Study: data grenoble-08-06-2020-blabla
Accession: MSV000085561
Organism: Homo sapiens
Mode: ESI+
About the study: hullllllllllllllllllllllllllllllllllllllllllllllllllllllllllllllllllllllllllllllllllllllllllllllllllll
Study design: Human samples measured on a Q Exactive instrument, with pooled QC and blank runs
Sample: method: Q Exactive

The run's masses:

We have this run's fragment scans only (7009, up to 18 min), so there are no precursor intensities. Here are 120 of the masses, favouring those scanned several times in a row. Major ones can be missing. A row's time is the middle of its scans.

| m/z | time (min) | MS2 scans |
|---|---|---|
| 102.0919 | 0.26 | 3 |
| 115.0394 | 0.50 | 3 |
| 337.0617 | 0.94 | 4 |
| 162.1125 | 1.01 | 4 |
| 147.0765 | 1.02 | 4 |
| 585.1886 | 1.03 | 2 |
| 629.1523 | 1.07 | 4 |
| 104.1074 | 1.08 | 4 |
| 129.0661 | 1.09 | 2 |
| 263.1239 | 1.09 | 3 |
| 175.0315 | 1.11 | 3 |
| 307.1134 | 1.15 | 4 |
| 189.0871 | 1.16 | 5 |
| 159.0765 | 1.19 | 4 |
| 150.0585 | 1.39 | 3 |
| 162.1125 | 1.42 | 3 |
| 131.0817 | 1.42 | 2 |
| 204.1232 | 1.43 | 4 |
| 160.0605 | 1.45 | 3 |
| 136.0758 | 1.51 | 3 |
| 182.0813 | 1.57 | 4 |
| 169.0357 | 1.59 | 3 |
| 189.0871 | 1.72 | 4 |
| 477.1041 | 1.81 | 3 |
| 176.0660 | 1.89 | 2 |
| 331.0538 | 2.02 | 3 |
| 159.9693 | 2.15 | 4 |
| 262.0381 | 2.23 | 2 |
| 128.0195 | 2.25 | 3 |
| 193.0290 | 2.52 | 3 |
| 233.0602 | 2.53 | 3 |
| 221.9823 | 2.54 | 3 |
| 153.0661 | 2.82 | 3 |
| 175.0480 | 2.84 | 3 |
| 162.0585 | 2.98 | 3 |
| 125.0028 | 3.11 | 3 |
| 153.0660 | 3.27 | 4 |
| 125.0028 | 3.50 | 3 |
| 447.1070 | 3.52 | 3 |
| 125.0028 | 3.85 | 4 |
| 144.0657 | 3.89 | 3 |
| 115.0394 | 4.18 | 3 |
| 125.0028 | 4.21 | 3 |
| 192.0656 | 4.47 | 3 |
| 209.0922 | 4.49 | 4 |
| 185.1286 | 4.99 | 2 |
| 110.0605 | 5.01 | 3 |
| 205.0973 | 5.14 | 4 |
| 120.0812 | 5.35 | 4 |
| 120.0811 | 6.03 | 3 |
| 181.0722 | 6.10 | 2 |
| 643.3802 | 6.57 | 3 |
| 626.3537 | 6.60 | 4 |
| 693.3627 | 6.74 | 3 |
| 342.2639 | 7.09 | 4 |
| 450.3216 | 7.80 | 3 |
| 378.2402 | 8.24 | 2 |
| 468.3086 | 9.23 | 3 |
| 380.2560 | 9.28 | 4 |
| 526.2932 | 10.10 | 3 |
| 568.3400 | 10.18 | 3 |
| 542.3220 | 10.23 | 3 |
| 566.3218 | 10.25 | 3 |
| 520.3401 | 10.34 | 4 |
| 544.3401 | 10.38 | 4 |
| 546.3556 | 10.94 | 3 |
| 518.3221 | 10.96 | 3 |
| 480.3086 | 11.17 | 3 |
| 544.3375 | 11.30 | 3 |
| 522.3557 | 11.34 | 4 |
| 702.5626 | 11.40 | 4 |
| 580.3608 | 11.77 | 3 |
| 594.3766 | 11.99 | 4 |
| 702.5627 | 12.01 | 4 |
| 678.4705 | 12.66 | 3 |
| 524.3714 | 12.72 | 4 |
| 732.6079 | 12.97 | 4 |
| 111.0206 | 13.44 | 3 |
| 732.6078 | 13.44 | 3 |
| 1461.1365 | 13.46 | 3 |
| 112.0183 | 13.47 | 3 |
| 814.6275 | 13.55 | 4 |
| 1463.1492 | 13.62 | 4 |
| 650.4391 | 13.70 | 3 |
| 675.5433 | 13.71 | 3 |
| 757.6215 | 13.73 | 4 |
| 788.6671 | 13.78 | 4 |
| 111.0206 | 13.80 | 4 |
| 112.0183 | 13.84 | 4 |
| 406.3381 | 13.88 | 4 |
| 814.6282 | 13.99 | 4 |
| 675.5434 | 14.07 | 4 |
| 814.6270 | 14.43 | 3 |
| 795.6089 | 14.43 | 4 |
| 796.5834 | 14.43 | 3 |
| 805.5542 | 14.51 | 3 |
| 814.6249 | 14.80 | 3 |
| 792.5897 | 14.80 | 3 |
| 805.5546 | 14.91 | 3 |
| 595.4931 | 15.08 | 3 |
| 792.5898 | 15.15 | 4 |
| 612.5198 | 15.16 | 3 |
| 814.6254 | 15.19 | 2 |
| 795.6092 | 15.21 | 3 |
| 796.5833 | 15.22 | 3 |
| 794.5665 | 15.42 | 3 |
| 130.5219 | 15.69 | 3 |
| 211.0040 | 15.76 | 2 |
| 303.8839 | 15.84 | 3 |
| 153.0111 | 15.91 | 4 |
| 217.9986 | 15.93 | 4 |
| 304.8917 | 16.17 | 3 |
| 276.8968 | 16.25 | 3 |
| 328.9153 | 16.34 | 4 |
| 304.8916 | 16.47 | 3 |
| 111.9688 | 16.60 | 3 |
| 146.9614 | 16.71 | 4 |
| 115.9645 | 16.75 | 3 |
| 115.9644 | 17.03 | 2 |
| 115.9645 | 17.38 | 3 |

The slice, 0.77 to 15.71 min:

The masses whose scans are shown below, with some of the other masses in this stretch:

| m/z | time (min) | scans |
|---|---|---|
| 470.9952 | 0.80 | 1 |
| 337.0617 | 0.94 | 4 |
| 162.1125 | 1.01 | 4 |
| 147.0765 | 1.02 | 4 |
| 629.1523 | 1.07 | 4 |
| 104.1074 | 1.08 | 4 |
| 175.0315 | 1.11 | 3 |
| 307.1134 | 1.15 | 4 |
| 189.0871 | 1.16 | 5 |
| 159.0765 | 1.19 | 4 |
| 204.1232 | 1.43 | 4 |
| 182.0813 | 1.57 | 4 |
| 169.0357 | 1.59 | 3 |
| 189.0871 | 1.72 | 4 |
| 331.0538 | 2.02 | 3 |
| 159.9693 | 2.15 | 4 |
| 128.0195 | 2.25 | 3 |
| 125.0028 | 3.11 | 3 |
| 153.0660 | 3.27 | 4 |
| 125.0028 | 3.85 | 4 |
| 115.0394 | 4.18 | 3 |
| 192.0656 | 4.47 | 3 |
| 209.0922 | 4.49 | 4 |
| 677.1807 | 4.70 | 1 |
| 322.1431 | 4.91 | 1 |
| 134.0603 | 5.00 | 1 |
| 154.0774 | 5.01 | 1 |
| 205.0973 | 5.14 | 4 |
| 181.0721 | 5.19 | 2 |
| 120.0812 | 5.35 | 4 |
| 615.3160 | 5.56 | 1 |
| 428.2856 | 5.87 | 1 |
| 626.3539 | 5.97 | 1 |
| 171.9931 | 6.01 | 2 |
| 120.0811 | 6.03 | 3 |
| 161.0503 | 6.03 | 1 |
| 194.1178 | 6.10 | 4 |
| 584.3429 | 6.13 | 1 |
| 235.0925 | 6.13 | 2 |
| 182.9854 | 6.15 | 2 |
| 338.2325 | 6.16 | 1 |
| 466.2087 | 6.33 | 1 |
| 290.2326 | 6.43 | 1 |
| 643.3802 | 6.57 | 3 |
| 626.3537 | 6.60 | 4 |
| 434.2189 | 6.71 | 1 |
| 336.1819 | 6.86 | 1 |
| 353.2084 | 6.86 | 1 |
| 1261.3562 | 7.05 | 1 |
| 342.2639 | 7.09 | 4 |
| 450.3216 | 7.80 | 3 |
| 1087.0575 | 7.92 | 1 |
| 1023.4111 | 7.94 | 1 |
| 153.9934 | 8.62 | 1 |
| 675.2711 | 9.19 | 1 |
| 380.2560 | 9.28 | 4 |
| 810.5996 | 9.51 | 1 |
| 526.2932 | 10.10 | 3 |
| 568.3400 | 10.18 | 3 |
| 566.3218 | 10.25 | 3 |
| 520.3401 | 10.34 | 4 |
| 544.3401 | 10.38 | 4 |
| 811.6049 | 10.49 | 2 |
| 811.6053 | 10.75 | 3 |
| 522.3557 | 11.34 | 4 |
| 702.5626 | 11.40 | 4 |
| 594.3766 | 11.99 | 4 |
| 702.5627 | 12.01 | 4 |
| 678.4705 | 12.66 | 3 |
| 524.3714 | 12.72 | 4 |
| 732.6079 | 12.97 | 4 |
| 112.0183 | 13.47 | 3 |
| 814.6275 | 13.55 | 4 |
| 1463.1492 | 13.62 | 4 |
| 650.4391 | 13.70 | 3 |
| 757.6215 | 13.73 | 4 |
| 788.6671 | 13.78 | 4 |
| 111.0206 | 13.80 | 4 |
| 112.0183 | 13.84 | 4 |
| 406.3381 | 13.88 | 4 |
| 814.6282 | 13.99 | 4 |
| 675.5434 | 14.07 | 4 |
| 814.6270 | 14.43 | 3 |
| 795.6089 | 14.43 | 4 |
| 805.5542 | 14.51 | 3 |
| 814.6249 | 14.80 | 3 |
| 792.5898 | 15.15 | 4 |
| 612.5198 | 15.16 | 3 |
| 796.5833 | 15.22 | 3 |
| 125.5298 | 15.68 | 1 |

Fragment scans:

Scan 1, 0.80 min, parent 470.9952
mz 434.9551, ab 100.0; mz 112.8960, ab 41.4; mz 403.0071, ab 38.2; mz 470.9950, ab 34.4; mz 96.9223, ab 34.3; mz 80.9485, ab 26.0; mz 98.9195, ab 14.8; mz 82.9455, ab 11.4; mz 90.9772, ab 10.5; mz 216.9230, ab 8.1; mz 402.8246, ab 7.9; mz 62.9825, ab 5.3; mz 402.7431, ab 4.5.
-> Likely inorganic or metal-containing ion. (p = 0.80)

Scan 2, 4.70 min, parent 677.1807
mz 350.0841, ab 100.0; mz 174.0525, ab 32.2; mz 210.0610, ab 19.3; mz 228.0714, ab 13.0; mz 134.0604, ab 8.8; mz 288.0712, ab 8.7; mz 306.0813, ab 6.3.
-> Ion formula probably C28H34N2NaO16+. (p = 0.70). Class: Organooxygen compounds.
Assigned peaks: 134.0604 C8H8NO+; 174.0525 C8H9NNaO2+; 210.0610 C6H12NO7+; 228.0714 C6H14NO8+; 306.0813 C9H17NNaO9+

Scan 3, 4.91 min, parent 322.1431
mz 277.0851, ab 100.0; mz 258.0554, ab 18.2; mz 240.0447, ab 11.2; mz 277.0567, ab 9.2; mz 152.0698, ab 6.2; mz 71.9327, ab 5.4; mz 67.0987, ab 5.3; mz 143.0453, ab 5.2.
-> Mass differences fit C2H7N to 277.0851. Small ions: 143.0453 C5H7N2O3+.

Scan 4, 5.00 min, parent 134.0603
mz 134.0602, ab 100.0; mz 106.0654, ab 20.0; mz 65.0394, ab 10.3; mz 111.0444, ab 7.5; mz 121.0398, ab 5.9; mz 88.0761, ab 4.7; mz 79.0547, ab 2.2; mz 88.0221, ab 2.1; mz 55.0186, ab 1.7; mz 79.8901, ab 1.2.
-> Tentatively Acetaminophen, CC(=O)Nc1ccc(O)cc1 (C8H9NO2, [M+H-H2O]+). (p = 0.65).
Ranked candidates: Acetaminophen, CC(=O)Nc1ccc(O)cc1 as [M+H-H2O]+ 65%; 3-Acetamidophenol, CC(=O)Nc1cccc(O)c1 as [M+H-H2O]+ 21%; 2-Methylbenzoxazole, Cc1nc2ccccc2o1 as [M+H]+ 5%; not listed 9%
Assigned peaks: 55.0186 C3H3O+; 65.0394 C5H5+; 79.0547 C6H7+; 106.0654 C7H8N+; 134.0602 C8H8NO+ (precursor)

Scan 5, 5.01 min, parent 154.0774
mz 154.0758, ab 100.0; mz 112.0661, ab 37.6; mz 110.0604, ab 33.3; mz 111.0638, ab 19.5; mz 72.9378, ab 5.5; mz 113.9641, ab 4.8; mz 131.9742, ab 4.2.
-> Ion formula probably C8H10NO2+. What was isolated is the M+2 isotope of that ion.

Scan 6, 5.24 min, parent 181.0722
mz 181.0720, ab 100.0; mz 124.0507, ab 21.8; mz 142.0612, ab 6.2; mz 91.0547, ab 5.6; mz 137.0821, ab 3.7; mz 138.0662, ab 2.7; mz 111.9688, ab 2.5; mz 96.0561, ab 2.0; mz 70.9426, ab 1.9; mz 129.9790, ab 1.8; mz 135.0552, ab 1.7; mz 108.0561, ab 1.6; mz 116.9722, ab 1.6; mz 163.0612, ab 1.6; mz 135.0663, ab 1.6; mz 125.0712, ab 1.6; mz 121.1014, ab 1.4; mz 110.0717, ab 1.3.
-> [M+H]+ of C7H8N4O2, probably Theophylline, Cn1c(=O)c2[nH]cnc2n(C)c1=O. (p = 0.81).
Ranked candidates for C7H8N4O2 [M+H]+: Theophylline, Cn1c(=O)c2[nH]cnc2n(C)c1=O 81%; Paraxanthine, Cn1c(O)nc2ncn(C)c2c1=O 5%; not listed 14%
Assigned peaks: 96.0561 C4H6N3+; 108.0561 C5H6N3+; 110.0717 C5H8N3+; 124.0507 C5H6N3O+; 125.0712 C6H9N2O+; 135.0663 C6H7N4+; 137.0821 C6H9N4+; 138.0662 C6H8N3O+; 142.0612 C5H8N3O2+; 163.0612 C7H7N4O+; 181.0720 C7H9N4O2+ (precursor)

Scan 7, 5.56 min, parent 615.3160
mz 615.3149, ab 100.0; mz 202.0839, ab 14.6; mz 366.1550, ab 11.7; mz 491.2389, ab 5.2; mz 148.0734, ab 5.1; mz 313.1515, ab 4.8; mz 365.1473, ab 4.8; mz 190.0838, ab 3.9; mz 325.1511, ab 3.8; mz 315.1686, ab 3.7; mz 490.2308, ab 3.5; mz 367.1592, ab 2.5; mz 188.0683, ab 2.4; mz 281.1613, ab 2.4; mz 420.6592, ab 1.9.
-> Tentatively Urobilinogen, CCC1=C(C)C(Cc2[nH]c(Cc3[nH]c(CC4NC(=O)C(C)=C4CC)c(C)c3CCC(=O)O)c(CCC(=O)O)c2C)NC1=O (C33H44N4O6, [M+Na]+). (p = 0.61). Class: Tetrapyrroles and derivatives.
Ranked candidates for C33H44N4O6 [M+Na]+: Urobilinogen, CCC1=C(C)C(Cc2[nH]c(Cc3[nH]c(CC4NC(=O)C(C)=C4CC)c(C)c3CCC(=O)O)c(CCC(=O)O)c2C)NC1=O 61%; CCC1=C(C)C(Cc2[nH]c(Cc3[nH]c(CC4NC(=O)C(CC)=C4C)c(C)c3CCC(=O)O)c(CCC(=O)O)c2C)NC1=O 4%; not listed 35%
Assigned peaks: 148.0734 C7H11NNaO+; 281.1613 C13H21N4O3+; 313.1515 C13H21N4O5+; 365.1473 C16H21N4O6+; 366.1550 C16H22N4O6+•; 615.3149 C33H44N4NaO6+ (precursor)

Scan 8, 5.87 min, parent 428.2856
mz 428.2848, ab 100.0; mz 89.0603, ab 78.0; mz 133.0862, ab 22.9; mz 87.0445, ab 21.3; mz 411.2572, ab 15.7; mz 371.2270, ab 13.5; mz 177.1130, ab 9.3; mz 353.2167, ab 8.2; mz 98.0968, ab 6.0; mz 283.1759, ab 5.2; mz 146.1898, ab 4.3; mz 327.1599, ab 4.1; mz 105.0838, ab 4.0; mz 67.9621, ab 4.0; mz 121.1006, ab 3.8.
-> Likely formula C19H38O9 ([M+NH4]+, ion C19H42NO9+). (p = 0.89).
Assigned peaks: 87.0445 C4H7O2+; 89.0603 C4H9O2+; 133.0862 C6H13O3+; 177.1130 C8H17O4+; 283.1759 C12H27O7+; 428.2848 C19H42NO9+ (precursor)

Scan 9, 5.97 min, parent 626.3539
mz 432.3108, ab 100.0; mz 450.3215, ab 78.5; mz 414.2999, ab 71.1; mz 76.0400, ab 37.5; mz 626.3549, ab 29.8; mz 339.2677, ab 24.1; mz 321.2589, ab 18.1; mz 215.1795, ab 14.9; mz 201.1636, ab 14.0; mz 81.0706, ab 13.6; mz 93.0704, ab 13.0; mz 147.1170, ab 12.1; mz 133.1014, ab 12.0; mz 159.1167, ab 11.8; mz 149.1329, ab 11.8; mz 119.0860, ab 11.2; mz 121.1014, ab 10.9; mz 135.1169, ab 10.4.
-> Tentatively Glycochenodeoxycholic acid 3-glucuronide, CC(CCC(=O)NCC(=O)O)C1CCC2C3C(O)CC4CC(OC5OC(C(=O)O)C(O)C(O)C5O)CCC4(C)C3CCC12C or a related isomer (C32H51NO11, [M+H]+). (p = 0.52). Class: Steroids and steroid derivatives.
Ranked candidates for C32H51NO11 [M+H]+: Glycochenodeoxycholic acid 3-glucuronide, CC(CCC(=O)NCC(=O)O)C1CCC2C3C(O)CC4CC(OC5OC(C(=O)O)C(O)C(O)C5O)CCC4(C)C3CCC12C 30%; CC(CCC(=O)NCC(=O)O)C1CCC2C3CCC4CC(OC5OC(C(=O)O)C(O)C(O)C5O)CCC4(C)C3CC(O)C12C (in silico) 4%; not listed 66%
Assigned peaks: 76.0400 C2H6NO2+; 81.0706 C6H9+; 93.0704 C7H9+; 119.0860 C9H11+; 121.1014 C9H13+; 133.1014 C10H13+; 135.1169 C10H15+; 147.1170 C11H15+; 149.1329 C11H17+; 159.1167 C12H15+; 201.1636 C15H21+; 215.1795 C16H23+; 321.2589 C24H33+; 626.3549 C32H52NO11+ (precursor)

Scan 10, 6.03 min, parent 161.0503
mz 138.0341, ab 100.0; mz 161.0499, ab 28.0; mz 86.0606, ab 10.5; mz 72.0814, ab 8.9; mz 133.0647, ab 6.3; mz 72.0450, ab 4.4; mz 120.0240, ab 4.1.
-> Small ions: 86.0606 C4H8NO+.

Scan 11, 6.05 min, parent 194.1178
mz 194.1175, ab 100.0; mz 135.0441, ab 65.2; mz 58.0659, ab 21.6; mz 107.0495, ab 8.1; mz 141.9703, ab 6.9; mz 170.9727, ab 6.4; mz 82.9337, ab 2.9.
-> Likely formula C11H15NO2 ([M+H]+, ion C11H16NO2+). A better scan would help confirm this. (p = 0.83).
Assigned peaks: 58.0659 C3H8N+; 107.0495 C7H7O+; 135.0441 C8H7O2+; 194.1175 C11H16NO2+ (precursor)

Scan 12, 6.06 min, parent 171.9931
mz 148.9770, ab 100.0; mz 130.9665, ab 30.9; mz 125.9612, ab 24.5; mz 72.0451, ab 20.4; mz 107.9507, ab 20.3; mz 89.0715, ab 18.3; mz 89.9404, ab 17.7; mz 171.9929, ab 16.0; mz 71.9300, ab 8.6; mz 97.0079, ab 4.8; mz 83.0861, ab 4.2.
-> Probably not a sample metabolite as such: iron adduct ion, FeC4H8N2O2+. (p = 0.90)

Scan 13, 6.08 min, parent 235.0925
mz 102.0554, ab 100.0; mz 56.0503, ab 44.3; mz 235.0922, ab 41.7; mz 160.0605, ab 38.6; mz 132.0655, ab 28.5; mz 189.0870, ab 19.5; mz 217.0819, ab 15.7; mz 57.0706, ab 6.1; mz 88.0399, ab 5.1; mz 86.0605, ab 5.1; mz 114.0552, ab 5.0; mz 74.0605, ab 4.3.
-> [M+H]+ of C8H14N2O6, probably Ethylenediaminetriacetic acid, O=C(O)CNCCN(CC(=O)O)CC(=O)O. (p = 0.70). Class: Carboxylic acids and derivatives.
Ranked candidates for C8H14N2O6 [M+H]+: Ethylenediaminetriacetic acid, O=C(O)CNCCN(CC(=O)O)CC(=O)O 70%; not listed 30%
Assigned peaks: 56.0503 C3H6N+; 57.0706 C4H9+; 74.0605 C3H8NO+; 86.0605 C4H8NO+; 88.0399 C3H6NO2+; 102.0554 C4H8NO2+; 114.0552 C5H8NO2+; 132.0655 C5H10NO3+; 160.0605 C6H10NO4+; 189.0870 C7H13N2O4+; 217.0819 C8H13N2O5+; 235.0922 C8H15N2O6+ (precursor)

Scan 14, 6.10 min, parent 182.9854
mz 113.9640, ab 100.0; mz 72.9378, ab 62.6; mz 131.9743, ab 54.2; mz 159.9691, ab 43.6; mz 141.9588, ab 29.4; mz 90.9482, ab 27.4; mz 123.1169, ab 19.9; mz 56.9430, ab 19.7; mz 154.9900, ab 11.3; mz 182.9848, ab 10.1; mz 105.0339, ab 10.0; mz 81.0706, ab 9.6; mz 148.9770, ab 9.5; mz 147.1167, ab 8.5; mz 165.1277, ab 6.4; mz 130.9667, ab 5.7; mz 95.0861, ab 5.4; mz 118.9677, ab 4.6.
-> Likely inorganic or metal-containing ion. A better scan would help confirm this. (p = 0.78)

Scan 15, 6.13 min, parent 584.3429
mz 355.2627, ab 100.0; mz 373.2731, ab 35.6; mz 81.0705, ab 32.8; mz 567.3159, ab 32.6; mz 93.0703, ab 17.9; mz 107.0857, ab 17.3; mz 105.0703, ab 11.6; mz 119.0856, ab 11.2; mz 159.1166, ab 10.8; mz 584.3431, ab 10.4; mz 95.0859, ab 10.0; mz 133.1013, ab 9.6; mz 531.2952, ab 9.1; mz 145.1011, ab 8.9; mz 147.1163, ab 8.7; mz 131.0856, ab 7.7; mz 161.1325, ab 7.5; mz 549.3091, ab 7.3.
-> Likely formula C30H46O10 ([M+NH4]+, ion C30H50NO10+).

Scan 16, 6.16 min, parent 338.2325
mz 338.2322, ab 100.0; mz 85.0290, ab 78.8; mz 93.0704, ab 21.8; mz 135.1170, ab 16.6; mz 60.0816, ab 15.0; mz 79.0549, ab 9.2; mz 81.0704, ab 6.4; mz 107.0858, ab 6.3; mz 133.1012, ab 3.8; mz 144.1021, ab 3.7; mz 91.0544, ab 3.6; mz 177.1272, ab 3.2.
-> Likely formula C19H31NO4 ([M+H]+, ion C19H32NO4+). (p = 0.79).
Assigned peaks: 60.0816 C3H10N+; 79.0549 C6H7+; 81.0704 C6H9+; 85.0290 C4H5O2+; 91.0544 C7H7+; 93.0704 C7H9+; 107.0858 C8H11+; 133.1012 C10H13+; 135.1170 C10H15+; 144.1021 C7H14NO2+; 177.1272 C12H17O+; 338.2322 C19H32NO4+ (precursor)

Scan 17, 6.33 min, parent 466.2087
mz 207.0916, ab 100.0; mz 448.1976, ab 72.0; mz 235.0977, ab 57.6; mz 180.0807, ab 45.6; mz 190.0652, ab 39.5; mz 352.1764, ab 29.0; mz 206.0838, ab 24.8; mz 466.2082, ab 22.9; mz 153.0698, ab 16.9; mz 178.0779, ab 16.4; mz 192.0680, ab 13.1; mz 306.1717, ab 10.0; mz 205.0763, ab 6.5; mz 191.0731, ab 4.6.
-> No confident match or formula.

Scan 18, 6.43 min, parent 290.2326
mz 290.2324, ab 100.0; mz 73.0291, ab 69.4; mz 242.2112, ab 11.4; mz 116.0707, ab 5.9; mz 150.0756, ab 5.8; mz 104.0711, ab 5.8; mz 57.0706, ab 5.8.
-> Tentative formulas, best first: C15H32NO4+, score 0.82. Assuming C15H32NO4+: fragment formulas: 116.0707 C5H10NO2+, 104.0711 C4H10NO2+, 73.0291 C3H5O2+, 57.0706 C4H9+.

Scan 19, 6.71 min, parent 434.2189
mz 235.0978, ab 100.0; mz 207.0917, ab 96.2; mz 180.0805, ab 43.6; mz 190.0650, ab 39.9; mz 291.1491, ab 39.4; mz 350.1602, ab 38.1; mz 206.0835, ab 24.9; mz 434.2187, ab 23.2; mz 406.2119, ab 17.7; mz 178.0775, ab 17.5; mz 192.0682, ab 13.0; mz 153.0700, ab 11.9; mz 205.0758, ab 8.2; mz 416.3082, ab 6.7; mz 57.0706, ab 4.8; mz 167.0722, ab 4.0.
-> Ion formula C24H28N5O3+; adduct and structure open. (p = 0.95).
Assigned peaks: 57.0706 C4H9+; 153.0700 C12H9+; 178.0775 C14H10+•; 180.0805 C13H10N+; 190.0650 C14H8N+; 207.0917 C14H11N2+; 235.0978 C14H11N4+; 291.1491 C17H17N5+•; 434.2187 C24H28N5O3+ (precursor)

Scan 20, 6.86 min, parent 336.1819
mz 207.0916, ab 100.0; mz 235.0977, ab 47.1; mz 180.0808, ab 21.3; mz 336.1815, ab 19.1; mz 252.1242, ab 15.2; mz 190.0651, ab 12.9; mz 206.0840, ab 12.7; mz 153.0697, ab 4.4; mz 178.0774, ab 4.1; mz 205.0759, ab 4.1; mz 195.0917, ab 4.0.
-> [M+H]+ of C19H21N5O, probably N-[[4-[2-(2H-tetrazol-5-yl)phenyl]phenyl]methyl]pentanamide, CCCCC(=O)NCc1ccc(-c2ccccc2-c2nn[nH]n2)cc1. (p = 0.74). Class: Benzene and substituted derivatives.
Ranked candidates for C19H21N5O [M+H]+: N-[[4-[2-(2H-tetrazol-5-yl)phenyl]phenyl]methyl]pentanamide, CCCCC(=O)NCc1ccc(-c2ccccc2-c2nn[nH]n2)cc1 74%; not listed 26%
Assigned peaks: 153.0697 C12H9+; 180.0808 C13H10N+; 190.0651 C14H8N+; 195.0917 C13H11N2+; 205.0759 C14H9N2+; 206.0840 C14H10N2+•; 207.0916 C14H11N2+; 336.1815 C19H22N5O+ (precursor)

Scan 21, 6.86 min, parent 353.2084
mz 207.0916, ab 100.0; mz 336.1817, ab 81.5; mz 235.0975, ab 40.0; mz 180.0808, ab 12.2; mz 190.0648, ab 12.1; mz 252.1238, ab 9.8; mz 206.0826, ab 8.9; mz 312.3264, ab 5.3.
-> Appears at about the same time as scan 20, and together they fit one molecule, C19H21N5O, as [M+H]+ there and [M+NH4]+ here. That would make the ion C19H25N6O+.

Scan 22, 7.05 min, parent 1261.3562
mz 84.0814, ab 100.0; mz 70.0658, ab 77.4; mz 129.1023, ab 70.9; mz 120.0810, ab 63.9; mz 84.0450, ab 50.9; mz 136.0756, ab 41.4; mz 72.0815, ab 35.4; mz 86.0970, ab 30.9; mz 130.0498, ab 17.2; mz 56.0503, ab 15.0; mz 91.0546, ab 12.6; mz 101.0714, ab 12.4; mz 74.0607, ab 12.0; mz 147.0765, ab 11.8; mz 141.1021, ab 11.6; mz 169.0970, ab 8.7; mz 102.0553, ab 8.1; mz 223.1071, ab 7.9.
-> Small ions: 147.0765 C5H11N2O3+, 129.1023 C6H13N2O+, 120.0810 C8H10N+, 102.0553 C4H8NO2+, 101.0714 C4H9N2O+, 91.0546 C7H7+, 86.0970 C5H12N+, 84.0814 C5H10N+, 84.0450 C4H6NO+, 74.0607 C3H8NO+, 72.0815 C4H10N+, 70.0658 C4H8N+. Commonly read as 120.0810 (phenylalanine immonium), 86.0970 (leucine or isoleucine immonium), 84.0814 (lysine or pipecolate immonium), though other structures fit.

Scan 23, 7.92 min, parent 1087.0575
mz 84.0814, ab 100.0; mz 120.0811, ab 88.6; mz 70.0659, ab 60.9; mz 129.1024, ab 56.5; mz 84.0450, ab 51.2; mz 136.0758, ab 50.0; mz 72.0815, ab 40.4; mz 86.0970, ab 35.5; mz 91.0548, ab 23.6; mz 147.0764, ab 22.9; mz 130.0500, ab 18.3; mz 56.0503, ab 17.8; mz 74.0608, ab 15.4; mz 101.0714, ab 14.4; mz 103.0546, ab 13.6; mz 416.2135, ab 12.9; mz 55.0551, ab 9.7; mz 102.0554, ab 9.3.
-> Small ions: 136.0758 C8H10NO+, 130.0500 C5H8NO3+, 129.1024 C6H13N2O+, 120.0811 C8H10N+, 103.0546 C8H7+, 102.0554 C4H8NO2+, 101.0714 C4H9N2O+, 91.0548 C7H7+, 86.0970 C5H12N+, 84.0814 C5H10N+, 84.0450 C4H6NO+, 74.0608 C3H8NO+, 72.0815 C4H10N+, 70.0659 C4H8N+. Commonly read as 136.0758 (tyrosine immonium), 120.0811 (phenylalanine immonium), 91.0548 (benzyl or tropylium), though other structures fit.

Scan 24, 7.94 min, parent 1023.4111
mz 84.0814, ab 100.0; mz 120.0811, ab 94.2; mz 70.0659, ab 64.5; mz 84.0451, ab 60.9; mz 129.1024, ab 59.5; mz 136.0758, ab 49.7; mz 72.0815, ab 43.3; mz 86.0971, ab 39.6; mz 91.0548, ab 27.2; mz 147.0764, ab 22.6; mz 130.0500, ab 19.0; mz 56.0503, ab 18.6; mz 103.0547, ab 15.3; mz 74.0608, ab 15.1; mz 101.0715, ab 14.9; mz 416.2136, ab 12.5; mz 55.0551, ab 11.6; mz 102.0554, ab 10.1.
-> Small ions: 136.0758 C8H10NO+, 130.0500 C5H8NO3+, 129.1024 C6H13N2O+, 120.0811 C8H10N+, 103.0547 C8H7+, 102.0554 C4H8NO2+, 101.0715 C4H9N2O+, 91.0548 C7H7+, 86.0971 C5H12N+, 84.0814 C5H10N+, 84.0451 C4H6NO+, 74.0608 C3H8NO+, 72.0815 C4H10N+, 70.0659 C4H8N+. Commonly read as 136.0758 (tyrosine immonium), 120.0811 (phenylalanine immonium), 91.0548 (benzyl or tropylium), though other structures fit.

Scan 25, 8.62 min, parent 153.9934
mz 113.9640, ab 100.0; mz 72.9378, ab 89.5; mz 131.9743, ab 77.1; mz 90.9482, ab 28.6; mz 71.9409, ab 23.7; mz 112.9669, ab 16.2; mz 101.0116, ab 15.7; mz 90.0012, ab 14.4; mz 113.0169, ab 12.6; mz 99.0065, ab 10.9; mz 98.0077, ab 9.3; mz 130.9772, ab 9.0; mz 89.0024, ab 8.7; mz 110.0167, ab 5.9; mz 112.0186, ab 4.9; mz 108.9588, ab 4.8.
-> Likely inorganic or metal-containing ion. (p = 0.80)

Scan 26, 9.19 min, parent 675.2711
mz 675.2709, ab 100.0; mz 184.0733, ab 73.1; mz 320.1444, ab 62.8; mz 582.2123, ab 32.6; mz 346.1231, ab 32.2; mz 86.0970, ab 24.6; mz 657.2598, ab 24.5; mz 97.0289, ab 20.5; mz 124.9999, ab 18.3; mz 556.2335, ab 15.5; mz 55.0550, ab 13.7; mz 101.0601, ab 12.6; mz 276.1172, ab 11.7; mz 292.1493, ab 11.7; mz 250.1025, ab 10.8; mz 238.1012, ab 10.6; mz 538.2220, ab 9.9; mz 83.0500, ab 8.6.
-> Small ions: 101.0601 C5H9O2+, 97.0289 C5H5O2+, 86.0970 C5H12N+, 83.0500 C5H7O+.

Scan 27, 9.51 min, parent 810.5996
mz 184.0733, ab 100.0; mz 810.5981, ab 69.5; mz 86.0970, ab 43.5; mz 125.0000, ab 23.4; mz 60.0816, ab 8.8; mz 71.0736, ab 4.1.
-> Small ions: 86.0970 C5H12N+, 60.0816 C3H10N+.

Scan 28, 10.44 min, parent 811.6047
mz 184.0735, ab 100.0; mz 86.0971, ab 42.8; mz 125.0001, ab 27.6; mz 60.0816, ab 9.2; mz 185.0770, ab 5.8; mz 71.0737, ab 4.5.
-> Likely the lipid PC 38:4 (C46H84NO8P, [M+H]+). What was isolated is the M+1 isotope of that ion. (p = 0.77)

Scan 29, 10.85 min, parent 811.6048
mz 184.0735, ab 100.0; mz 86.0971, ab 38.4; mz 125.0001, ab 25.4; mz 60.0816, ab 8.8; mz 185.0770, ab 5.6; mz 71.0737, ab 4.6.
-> Likely the lipid PC 38:4 (C46H84NO8P, [M+H]+). What was isolated is the M+1 isotope of that ion. (p = 0.75)

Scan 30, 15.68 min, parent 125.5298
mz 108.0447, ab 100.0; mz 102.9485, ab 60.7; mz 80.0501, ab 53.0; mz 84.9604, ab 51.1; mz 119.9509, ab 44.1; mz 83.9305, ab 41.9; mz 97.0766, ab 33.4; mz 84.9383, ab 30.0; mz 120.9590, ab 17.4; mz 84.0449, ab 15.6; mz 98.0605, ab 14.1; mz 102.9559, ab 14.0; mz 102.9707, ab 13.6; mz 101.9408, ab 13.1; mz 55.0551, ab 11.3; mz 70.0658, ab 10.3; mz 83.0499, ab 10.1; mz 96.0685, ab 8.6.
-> No confident match or formula.

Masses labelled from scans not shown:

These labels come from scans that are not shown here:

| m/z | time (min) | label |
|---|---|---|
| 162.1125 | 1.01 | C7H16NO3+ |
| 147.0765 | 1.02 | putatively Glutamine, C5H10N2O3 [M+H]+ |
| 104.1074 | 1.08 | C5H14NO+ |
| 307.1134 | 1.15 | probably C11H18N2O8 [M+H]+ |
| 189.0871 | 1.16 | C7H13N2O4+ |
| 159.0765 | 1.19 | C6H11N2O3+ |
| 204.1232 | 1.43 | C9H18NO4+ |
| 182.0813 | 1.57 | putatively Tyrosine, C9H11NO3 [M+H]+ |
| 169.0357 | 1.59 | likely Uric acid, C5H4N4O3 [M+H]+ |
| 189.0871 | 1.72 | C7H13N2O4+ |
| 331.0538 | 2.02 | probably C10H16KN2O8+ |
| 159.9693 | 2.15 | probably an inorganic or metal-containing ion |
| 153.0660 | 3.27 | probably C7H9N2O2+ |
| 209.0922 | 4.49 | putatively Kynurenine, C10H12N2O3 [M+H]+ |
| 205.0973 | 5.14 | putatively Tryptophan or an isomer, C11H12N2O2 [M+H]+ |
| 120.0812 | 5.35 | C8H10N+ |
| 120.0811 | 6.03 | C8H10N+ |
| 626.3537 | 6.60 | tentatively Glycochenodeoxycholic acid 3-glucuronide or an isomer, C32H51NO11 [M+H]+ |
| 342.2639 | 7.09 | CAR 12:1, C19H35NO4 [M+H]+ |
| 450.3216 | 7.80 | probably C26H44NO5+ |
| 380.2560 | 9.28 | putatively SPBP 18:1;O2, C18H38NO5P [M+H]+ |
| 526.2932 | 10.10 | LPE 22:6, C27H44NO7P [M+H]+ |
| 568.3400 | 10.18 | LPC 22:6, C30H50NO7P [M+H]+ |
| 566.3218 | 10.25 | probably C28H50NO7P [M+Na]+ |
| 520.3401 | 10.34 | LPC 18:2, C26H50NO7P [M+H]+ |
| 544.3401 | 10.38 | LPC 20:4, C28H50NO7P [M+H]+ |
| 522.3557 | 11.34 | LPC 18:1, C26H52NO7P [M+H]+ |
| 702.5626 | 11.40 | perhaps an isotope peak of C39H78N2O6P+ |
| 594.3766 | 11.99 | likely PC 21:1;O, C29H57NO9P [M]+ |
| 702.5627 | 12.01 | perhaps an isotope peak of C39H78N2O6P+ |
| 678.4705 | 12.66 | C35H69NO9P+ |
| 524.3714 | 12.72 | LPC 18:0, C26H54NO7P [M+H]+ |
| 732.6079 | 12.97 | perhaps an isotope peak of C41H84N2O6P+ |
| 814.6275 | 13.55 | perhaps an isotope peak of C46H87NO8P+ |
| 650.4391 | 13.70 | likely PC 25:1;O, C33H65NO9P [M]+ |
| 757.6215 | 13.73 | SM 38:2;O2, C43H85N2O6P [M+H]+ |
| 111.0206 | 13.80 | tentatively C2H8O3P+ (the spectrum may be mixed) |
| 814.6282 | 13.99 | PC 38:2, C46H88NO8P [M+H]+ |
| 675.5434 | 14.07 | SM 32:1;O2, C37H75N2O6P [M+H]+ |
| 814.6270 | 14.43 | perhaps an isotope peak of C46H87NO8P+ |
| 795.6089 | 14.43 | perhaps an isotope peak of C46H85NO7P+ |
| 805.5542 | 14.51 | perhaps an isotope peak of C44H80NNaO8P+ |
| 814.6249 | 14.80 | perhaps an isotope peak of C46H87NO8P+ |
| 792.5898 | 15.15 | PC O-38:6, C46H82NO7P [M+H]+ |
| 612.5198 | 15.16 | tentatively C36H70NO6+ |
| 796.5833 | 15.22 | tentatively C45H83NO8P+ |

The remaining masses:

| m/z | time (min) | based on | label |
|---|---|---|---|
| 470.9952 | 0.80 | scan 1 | probably an inorganic or metal-containing ion |
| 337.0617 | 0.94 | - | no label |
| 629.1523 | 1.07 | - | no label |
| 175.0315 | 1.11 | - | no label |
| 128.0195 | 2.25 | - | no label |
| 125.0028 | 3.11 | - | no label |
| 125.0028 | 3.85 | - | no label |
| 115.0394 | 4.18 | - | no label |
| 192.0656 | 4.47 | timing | probably [M+H-NH3]+ of the molecule that gives 209.0922 (putatively Kynurenine) |
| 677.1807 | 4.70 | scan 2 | tentatively C28H34N2NaO16+ |
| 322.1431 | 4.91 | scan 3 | no label |
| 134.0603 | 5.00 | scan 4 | tentatively Acetaminophen, C8H9NO2 [M+H-H2O]+ |
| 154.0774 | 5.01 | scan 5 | perhaps an isotope peak of C8H10NO2+ |
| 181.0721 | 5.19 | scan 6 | likely Theophylline, C7H8N4O2 [M+H]+ |
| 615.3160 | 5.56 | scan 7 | tentatively Urobilinogen, C33H44N4O6 [M+Na]+ |
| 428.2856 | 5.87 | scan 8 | probably C19H38O9 [M+NH4]+ |
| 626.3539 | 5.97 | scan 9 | tentatively Glycochenodeoxycholic acid 3-glucuronide or an isomer, C32H51NO11 [M+H]+ |
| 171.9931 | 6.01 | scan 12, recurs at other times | probably an iron adduct ion (perhaps background, or a peak's tail) |
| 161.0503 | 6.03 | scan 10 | no label |
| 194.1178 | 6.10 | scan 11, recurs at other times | probably C11H15NO2 [M+H]+ (perhaps background, or a peak's tail) |
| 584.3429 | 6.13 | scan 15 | probably C30H46O10 [M+NH4]+ |
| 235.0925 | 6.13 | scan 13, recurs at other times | likely Ethylenediaminetriacetic acid, C8H14N2O6 [M+H]+ (perhaps background, or a peak's tail) |
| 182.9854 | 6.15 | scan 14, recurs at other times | probably an inorganic or metal-containing ion (perhaps background, or a peak's tail) |
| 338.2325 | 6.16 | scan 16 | probably C19H31NO4 [M+H]+ |
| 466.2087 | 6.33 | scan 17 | no label |
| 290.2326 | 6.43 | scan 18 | no label |
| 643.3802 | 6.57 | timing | probably [M+NH4]+ of the molecule that gives 626.3537 (tentatively Glycochenodeoxycholic acid 3-glucuronide or an isomer) |
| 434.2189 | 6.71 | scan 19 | C24H28N5O3+ |
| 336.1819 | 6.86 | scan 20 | likely N-[[4-[2-(2H-tetrazol-5-yl)phenyl]phenyl]methyl]pentanamide, C19H21N5O [M+H]+ |
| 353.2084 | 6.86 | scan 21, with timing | probably [M+NH4]+ of the molecule that gives 336.1819 (C19H21N5O) |
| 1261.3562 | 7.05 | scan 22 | no label |
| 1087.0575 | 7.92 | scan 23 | no label |
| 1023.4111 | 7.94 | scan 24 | no label |
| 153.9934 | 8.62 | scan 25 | probably an inorganic or metal-containing ion |
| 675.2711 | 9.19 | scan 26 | no label |
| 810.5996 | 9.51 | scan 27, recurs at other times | no label (perhaps background, or a peak's tail) |
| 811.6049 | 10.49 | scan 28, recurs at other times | perhaps an isotope peak of C46H85NO8P+ (perhaps background, or a peak's tail) |
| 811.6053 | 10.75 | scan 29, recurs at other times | perhaps an isotope peak of C46H85NO8P+ (perhaps background, or a peak's tail) |
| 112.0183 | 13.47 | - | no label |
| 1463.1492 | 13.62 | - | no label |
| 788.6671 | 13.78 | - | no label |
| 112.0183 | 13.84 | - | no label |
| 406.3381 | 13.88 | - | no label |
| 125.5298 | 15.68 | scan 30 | no label |

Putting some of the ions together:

- At 4.49 min, 2 masses probably come from one molecule, putatively Kynurenine (C10H12N2O3): 209.0922 [M+H]+ and 192.0656 [M+H-NH3]+.
- At 6.60 min, 2 masses probably come from one molecule, tentatively Glycochenodeoxycholic acid 3-glucuronide or an isomer (C32H51NO11): 626.3537 [M+H]+ and 643.3802 [M+NH4]+.
- At 6.86 min, 2 masses probably come from one molecule, likely N-[[4-[2-(2H-tetrazol-5-yl)phenyl]phenyl]methyl]pentanamide (C19H21N5O): 336.1819 [M+H]+ and 353.2084 [M+NH4]+.